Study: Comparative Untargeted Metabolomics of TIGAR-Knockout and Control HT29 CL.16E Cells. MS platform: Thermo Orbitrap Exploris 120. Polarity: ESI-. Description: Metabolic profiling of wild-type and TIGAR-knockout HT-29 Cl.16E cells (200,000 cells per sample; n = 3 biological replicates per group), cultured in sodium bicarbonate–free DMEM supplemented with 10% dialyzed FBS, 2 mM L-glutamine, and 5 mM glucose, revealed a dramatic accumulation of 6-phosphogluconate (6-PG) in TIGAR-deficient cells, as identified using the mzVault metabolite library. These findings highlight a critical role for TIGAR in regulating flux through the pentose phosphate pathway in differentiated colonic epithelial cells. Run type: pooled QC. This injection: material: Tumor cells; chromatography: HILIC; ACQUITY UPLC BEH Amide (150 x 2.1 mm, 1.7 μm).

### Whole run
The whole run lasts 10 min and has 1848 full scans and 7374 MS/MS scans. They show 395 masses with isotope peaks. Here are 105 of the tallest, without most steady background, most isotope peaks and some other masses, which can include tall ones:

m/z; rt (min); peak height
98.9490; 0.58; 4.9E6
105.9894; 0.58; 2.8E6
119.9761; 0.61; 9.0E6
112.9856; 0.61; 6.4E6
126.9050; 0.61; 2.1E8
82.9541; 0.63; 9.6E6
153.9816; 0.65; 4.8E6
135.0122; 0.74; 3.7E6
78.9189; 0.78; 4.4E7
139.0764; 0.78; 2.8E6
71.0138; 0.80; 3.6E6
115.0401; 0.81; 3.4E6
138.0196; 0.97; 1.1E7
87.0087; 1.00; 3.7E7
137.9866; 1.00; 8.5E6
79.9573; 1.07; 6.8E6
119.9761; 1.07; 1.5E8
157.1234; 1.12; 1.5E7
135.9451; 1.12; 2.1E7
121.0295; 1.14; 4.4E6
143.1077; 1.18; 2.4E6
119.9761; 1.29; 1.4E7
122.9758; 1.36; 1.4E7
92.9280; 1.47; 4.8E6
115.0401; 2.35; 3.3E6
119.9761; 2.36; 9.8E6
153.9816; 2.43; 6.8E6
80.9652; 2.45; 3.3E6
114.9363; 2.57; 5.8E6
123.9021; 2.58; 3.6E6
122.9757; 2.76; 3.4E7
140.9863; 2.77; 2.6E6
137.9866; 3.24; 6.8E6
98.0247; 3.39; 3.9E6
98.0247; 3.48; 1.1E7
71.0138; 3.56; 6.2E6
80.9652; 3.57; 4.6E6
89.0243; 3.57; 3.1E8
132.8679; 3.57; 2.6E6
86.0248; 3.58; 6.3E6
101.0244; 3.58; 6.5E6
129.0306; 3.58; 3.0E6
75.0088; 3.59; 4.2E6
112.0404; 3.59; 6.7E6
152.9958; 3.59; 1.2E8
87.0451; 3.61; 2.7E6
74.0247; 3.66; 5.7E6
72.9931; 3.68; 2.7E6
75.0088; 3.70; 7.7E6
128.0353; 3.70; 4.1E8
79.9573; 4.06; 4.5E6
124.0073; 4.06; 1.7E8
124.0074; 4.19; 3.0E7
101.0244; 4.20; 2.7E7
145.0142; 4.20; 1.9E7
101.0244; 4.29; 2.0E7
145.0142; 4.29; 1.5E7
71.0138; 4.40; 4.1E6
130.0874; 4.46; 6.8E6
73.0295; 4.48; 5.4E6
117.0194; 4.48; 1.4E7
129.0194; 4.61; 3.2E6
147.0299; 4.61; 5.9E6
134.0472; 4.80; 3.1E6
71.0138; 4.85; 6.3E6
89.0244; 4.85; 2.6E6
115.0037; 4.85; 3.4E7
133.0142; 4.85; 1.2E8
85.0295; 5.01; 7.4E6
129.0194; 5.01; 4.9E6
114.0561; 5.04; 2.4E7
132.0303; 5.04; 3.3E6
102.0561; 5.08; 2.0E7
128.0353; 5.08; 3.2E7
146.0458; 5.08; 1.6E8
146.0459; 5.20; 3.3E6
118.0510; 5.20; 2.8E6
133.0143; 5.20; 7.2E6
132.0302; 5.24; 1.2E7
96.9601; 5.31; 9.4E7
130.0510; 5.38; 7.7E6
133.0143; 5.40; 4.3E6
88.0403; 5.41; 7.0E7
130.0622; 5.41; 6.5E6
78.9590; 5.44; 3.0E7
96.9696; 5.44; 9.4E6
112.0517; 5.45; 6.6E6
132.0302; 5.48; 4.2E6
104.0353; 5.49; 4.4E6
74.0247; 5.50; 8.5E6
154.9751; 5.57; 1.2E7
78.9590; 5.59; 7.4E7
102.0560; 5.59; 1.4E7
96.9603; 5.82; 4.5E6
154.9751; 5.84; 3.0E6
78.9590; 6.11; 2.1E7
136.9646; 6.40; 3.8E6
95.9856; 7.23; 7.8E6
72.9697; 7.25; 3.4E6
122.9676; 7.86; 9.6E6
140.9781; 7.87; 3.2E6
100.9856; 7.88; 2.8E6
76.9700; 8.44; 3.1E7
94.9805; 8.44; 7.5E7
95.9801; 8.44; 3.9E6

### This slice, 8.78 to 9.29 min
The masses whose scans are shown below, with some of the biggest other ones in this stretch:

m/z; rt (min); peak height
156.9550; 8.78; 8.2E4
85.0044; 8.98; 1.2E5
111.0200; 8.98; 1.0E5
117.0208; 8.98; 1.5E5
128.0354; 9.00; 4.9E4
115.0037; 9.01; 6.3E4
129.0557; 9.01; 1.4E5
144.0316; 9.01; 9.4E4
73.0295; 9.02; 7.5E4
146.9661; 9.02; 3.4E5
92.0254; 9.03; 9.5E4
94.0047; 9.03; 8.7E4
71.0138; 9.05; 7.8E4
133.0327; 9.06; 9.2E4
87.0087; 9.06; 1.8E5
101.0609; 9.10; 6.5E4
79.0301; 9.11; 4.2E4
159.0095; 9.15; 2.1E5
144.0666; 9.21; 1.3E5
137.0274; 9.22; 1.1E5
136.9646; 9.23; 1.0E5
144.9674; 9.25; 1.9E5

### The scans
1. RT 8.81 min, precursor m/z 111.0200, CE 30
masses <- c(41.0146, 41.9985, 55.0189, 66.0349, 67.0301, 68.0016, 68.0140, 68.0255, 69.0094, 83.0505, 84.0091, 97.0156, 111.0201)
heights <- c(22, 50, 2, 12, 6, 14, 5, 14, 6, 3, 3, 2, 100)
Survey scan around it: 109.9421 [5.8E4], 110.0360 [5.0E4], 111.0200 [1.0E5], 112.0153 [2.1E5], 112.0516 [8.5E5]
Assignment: Ion C4H3N2O2-, likely [M-H]- of C4H4N2O2; structure open.
Possible structures for C4H4N2O2 [M-H]- (probability):
Uracil, O=c1cc[nH]c(=O)[nH]1: 12%
5-methylimidazole-2,4-dione, CC1=NC(=O)NC1=O: 8%
other: 80%
Peak formulas, by exact mass:
111.0201: C4H3N2O2- (precursor)
84.0091: C3H2NO2- loss of HCN
69.0094: C2HN2O- loss of C2H2O
68.0140: C3H2NO- loss of HNCO
68.0016: C2N2O-•
67.0301: C3H3N2- loss of CO2
55.0189: C3H3O- loss of CN2O
41.9985: CNO- loss of C3H3NO

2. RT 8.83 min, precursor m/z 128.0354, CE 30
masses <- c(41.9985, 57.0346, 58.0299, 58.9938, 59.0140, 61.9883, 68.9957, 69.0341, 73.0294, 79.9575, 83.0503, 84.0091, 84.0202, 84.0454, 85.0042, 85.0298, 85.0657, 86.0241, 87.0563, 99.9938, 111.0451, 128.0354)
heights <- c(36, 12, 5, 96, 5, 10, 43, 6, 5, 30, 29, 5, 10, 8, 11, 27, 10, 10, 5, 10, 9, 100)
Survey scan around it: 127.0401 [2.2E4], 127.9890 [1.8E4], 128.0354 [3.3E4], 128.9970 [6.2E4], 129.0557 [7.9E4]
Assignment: The ion is C5H6NO3-. The spectrum may be mixed.

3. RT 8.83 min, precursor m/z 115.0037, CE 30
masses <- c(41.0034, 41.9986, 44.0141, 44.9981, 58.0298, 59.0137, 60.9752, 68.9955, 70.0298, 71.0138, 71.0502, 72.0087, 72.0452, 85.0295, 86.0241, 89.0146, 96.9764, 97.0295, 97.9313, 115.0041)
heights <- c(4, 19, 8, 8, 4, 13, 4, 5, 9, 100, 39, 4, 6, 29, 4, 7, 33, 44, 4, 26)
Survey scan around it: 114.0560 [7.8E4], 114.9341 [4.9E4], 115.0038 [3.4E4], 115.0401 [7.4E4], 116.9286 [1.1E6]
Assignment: The ion is C4H3O4-. The spectrum may be mixed.

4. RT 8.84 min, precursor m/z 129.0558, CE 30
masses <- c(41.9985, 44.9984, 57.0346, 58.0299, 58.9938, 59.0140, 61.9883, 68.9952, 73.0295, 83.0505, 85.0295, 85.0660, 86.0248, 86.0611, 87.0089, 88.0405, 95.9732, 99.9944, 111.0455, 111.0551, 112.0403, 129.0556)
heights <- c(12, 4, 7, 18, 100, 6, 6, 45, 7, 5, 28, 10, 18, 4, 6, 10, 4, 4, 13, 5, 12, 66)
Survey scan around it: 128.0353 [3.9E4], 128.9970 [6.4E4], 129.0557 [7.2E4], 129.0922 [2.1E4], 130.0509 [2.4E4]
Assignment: The ion is C6H9O3-. The spectrum may be mixed.

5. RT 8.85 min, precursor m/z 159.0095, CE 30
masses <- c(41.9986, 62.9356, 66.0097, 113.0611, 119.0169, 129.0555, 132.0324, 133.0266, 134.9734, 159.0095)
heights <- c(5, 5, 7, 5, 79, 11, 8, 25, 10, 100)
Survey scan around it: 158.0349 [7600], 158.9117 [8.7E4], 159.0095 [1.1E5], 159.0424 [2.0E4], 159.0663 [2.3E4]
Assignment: Unassigned. The spectrum may be mixed.

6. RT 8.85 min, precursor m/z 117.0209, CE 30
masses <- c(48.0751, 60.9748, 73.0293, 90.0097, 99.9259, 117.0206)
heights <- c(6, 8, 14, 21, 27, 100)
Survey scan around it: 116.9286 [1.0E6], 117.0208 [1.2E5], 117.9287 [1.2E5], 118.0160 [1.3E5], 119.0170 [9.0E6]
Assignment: Neutral losses: HCN to 90.0097. Low-mass fragments fit 73.0293 C3H5O2-. The spectrum may be mixed.

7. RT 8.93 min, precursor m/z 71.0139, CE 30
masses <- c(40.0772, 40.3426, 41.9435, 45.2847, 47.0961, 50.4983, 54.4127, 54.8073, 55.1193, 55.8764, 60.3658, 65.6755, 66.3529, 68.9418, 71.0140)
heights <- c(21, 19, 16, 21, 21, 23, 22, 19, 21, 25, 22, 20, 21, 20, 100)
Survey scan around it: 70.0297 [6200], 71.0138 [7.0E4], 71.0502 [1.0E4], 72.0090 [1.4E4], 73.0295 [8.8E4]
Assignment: Ion formula probably C3H3O2-. May be an in-source fragment. Some main peaks are unassigned, so the spectrum may be mixed.

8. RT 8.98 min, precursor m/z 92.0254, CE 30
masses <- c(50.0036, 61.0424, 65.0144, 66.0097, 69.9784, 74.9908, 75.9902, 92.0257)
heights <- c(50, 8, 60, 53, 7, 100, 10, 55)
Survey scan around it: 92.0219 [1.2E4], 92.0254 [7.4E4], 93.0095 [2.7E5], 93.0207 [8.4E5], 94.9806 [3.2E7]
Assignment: Ion C4H2N3-, likely [M-H]- of C4H3N3; structure open.
Peak formulas, by exact mass:
92.0257: C4H2N3- (precursor)
65.0144: C3HN2- loss of HCN
50.0036: C3N- loss of CH2N2

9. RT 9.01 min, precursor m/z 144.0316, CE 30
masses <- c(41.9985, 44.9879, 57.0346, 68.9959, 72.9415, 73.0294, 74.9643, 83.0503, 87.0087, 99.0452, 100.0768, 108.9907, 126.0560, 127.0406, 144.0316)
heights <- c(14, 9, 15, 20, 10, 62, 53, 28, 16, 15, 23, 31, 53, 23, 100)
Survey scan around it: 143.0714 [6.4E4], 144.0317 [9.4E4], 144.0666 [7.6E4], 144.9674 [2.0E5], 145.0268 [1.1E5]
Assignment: Ion formula probably C6H2N5-. This spectrum alone may not be enough to confirm it. The spectrum may be mixed.

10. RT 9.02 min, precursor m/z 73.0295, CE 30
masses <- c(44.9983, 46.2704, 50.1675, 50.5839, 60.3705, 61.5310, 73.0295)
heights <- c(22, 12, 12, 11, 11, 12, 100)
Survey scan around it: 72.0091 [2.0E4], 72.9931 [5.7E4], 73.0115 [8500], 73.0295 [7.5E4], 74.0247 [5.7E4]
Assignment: The ion is C3H5O2-. May be an in-source fragment. The spectrum may be mixed.

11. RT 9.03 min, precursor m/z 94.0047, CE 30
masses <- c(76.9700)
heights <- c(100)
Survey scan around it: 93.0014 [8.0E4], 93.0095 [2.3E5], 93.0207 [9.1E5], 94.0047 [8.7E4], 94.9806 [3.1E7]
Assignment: The ion is C3N3O-. This ion alone may not settle the call. Some main peaks are unassigned, so the spectrum may be mixed.

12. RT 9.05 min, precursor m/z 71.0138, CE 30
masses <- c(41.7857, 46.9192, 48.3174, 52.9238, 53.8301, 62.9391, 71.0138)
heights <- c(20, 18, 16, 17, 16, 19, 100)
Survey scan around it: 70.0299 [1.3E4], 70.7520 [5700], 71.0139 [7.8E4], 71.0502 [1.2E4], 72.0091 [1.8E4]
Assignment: Ion formula probably C3H3O2-. Some main peaks are unassigned, so the spectrum may be mixed.

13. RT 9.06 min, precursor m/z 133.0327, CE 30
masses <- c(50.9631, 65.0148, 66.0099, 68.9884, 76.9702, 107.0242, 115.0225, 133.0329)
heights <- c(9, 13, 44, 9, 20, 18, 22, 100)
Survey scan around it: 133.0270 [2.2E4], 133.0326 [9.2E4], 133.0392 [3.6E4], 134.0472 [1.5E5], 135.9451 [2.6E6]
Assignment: Possibly a dimer of the ion at 66.0099. Neutral losses: H2O to 115.0225, C4H8 to 76.9702. The spectrum may be mixed.

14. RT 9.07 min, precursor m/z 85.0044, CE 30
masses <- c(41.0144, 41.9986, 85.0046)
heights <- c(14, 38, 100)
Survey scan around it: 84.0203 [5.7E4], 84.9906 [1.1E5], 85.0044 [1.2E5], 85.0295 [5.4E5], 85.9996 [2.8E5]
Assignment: Ion formula probably C2HN2O2-. The spectrum may be mixed.
Peak formulas, by exact mass:
85.0046: C2HN2O2- (precursor)
41.9986: CNO- loss of HNCO

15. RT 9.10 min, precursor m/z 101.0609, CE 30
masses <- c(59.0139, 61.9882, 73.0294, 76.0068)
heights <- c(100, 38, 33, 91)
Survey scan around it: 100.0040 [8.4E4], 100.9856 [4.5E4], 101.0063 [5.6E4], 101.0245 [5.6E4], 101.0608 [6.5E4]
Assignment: The ion is C5H9O2-.
Peak formulas, by exact mass:
73.0294: C3H5O2- loss of C2H4
59.0139: C2H3O2- loss of C3H6

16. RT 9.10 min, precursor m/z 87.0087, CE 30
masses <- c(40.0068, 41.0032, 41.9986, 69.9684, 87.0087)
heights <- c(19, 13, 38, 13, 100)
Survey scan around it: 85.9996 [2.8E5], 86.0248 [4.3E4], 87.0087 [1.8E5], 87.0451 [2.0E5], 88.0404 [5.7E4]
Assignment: Ion formula probably C3H3O3-. The spectrum may be mixed.

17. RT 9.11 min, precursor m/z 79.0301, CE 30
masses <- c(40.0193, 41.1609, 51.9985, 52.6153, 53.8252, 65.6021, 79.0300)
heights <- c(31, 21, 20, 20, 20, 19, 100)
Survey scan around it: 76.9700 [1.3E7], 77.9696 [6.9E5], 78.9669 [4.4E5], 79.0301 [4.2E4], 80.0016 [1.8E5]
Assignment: The ion is C4H3N2-. This ion alone may not settle the call. The spectrum may be mixed.

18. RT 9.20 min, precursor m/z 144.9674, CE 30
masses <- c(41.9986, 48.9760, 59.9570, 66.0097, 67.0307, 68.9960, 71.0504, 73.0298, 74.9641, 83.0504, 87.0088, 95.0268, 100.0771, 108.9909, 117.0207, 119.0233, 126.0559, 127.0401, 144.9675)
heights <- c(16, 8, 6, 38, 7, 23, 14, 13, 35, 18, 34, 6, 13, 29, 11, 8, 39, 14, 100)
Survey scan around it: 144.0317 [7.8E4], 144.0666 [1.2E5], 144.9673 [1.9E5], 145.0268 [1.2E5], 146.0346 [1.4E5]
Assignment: Ion C3HClF3O-, likely [M-H]- of C3H2ClF3O; structure open. The spectrum may be mixed.

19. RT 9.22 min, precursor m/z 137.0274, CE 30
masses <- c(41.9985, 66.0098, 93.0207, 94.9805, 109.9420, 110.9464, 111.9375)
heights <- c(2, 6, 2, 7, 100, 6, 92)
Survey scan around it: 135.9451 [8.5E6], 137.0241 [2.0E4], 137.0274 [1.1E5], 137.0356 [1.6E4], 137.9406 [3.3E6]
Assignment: Reads as inorganic or metal-containing ion. The spectrum may be mixed.

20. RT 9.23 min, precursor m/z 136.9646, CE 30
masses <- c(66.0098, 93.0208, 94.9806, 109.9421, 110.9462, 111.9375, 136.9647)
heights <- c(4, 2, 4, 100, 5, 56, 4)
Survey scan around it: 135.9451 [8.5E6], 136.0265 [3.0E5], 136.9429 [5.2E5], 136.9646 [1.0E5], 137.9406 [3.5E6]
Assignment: Reads as inorganic or metal-containing ion. The spectrum may be mixed.

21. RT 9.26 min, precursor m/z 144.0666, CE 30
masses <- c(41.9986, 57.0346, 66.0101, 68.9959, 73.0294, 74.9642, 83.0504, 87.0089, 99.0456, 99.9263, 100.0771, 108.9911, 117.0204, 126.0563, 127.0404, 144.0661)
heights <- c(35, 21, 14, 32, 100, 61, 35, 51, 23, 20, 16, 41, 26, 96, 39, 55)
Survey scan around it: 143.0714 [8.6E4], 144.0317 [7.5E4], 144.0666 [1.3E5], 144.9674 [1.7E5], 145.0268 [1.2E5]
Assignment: Ion C6H10NO3-, likely [M-H]- of C6H11NO3; structure open. The spectrum may be mixed.
Possible structures for C6H11NO3 [M-H]- (probability):
Allysine, NC(CCCC=O)C(=O)O: 15%
3-amino-2-methyl-4-oxopentanoic acid, CC(=O)C(N)C(C)C(=O)O: 8%
5-oxo-norleucine, CC(=O)CCC(N)C(=O)O: 6%
5-amino-4-oxohexanoic acid, CC(N)C(=O)CCC(=O)O: 3%
other: 68%
Peak formulas, by exact mass:
144.0661: C6H10NO3- (precursor)
127.0404: C6H7O3- loss of NH3
126.0563: C6H8NO2- loss of H2O
100.0771: C5H10NO- loss of CO2
99.0456: C5H7O2- loss of CH3NO
87.0089: C3H3O3- loss of C3H7N
83.0504: C5H7O- loss of CH3NO2
73.0294: C3H5O2- loss of C3H5NO
57.0346: C3H5O- loss of C3H5NO2
41.9986: CNO-

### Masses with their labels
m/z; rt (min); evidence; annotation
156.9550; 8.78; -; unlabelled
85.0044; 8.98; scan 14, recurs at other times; tentatively C2HN2O2- (the spectrum may be mixed) (perhaps background, or a peak's tail)
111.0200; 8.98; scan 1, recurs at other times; probably C4H4N2O2 [M-H]- (perhaps background, or a peak's tail)
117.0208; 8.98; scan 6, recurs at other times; unlabelled (perhaps background, or a peak's tail)
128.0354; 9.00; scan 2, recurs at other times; probably C5H6NO3- (the spectrum may be mixed) (perhaps background, or a peak's tail)
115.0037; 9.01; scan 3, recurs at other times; probably C4H3O4- (the spectrum may be mixed) (perhaps background, or a peak's tail)
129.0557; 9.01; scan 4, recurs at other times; probably C6H9O3- (the spectrum may be mixed) (perhaps background, or a peak's tail)
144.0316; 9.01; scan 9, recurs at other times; tentatively C6H2N5- (the spectrum may be mixed) (perhaps background, or a peak's tail)
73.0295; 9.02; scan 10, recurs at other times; probably C3H5O2- (the spectrum may be mixed) (perhaps background, or a peak's tail)
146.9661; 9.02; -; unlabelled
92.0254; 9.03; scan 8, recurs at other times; probably C4H3N3 [M-H]- (perhaps background, or a peak's tail)
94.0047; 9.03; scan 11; probably C3N3O- (the spectrum may be mixed)
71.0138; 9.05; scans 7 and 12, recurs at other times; tentatively C3H3O2- (the spectrum may be mixed) (perhaps background, or a peak's tail)
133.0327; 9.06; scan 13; unlabelled
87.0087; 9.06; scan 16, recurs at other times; tentatively C3H3O3- (the spectrum may be mixed) (perhaps background, or a peak's tail)
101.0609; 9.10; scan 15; C5H9O2-
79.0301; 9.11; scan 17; probably C4H3N2- (the spectrum may be mixed)
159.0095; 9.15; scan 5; unlabelled
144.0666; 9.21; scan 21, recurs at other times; probably C6H11NO3 [M-H]- (the spectrum may be mixed) (perhaps background, or a peak's tail)
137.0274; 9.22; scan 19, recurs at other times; probably an inorganic or metal-containing ion (perhaps background, or a peak's tail)
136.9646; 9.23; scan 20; probably an inorganic or metal-containing ion
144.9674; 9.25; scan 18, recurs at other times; probably C3H2ClF3O [M-H]- (the spectrum may be mixed) (perhaps background, or a peak's tail)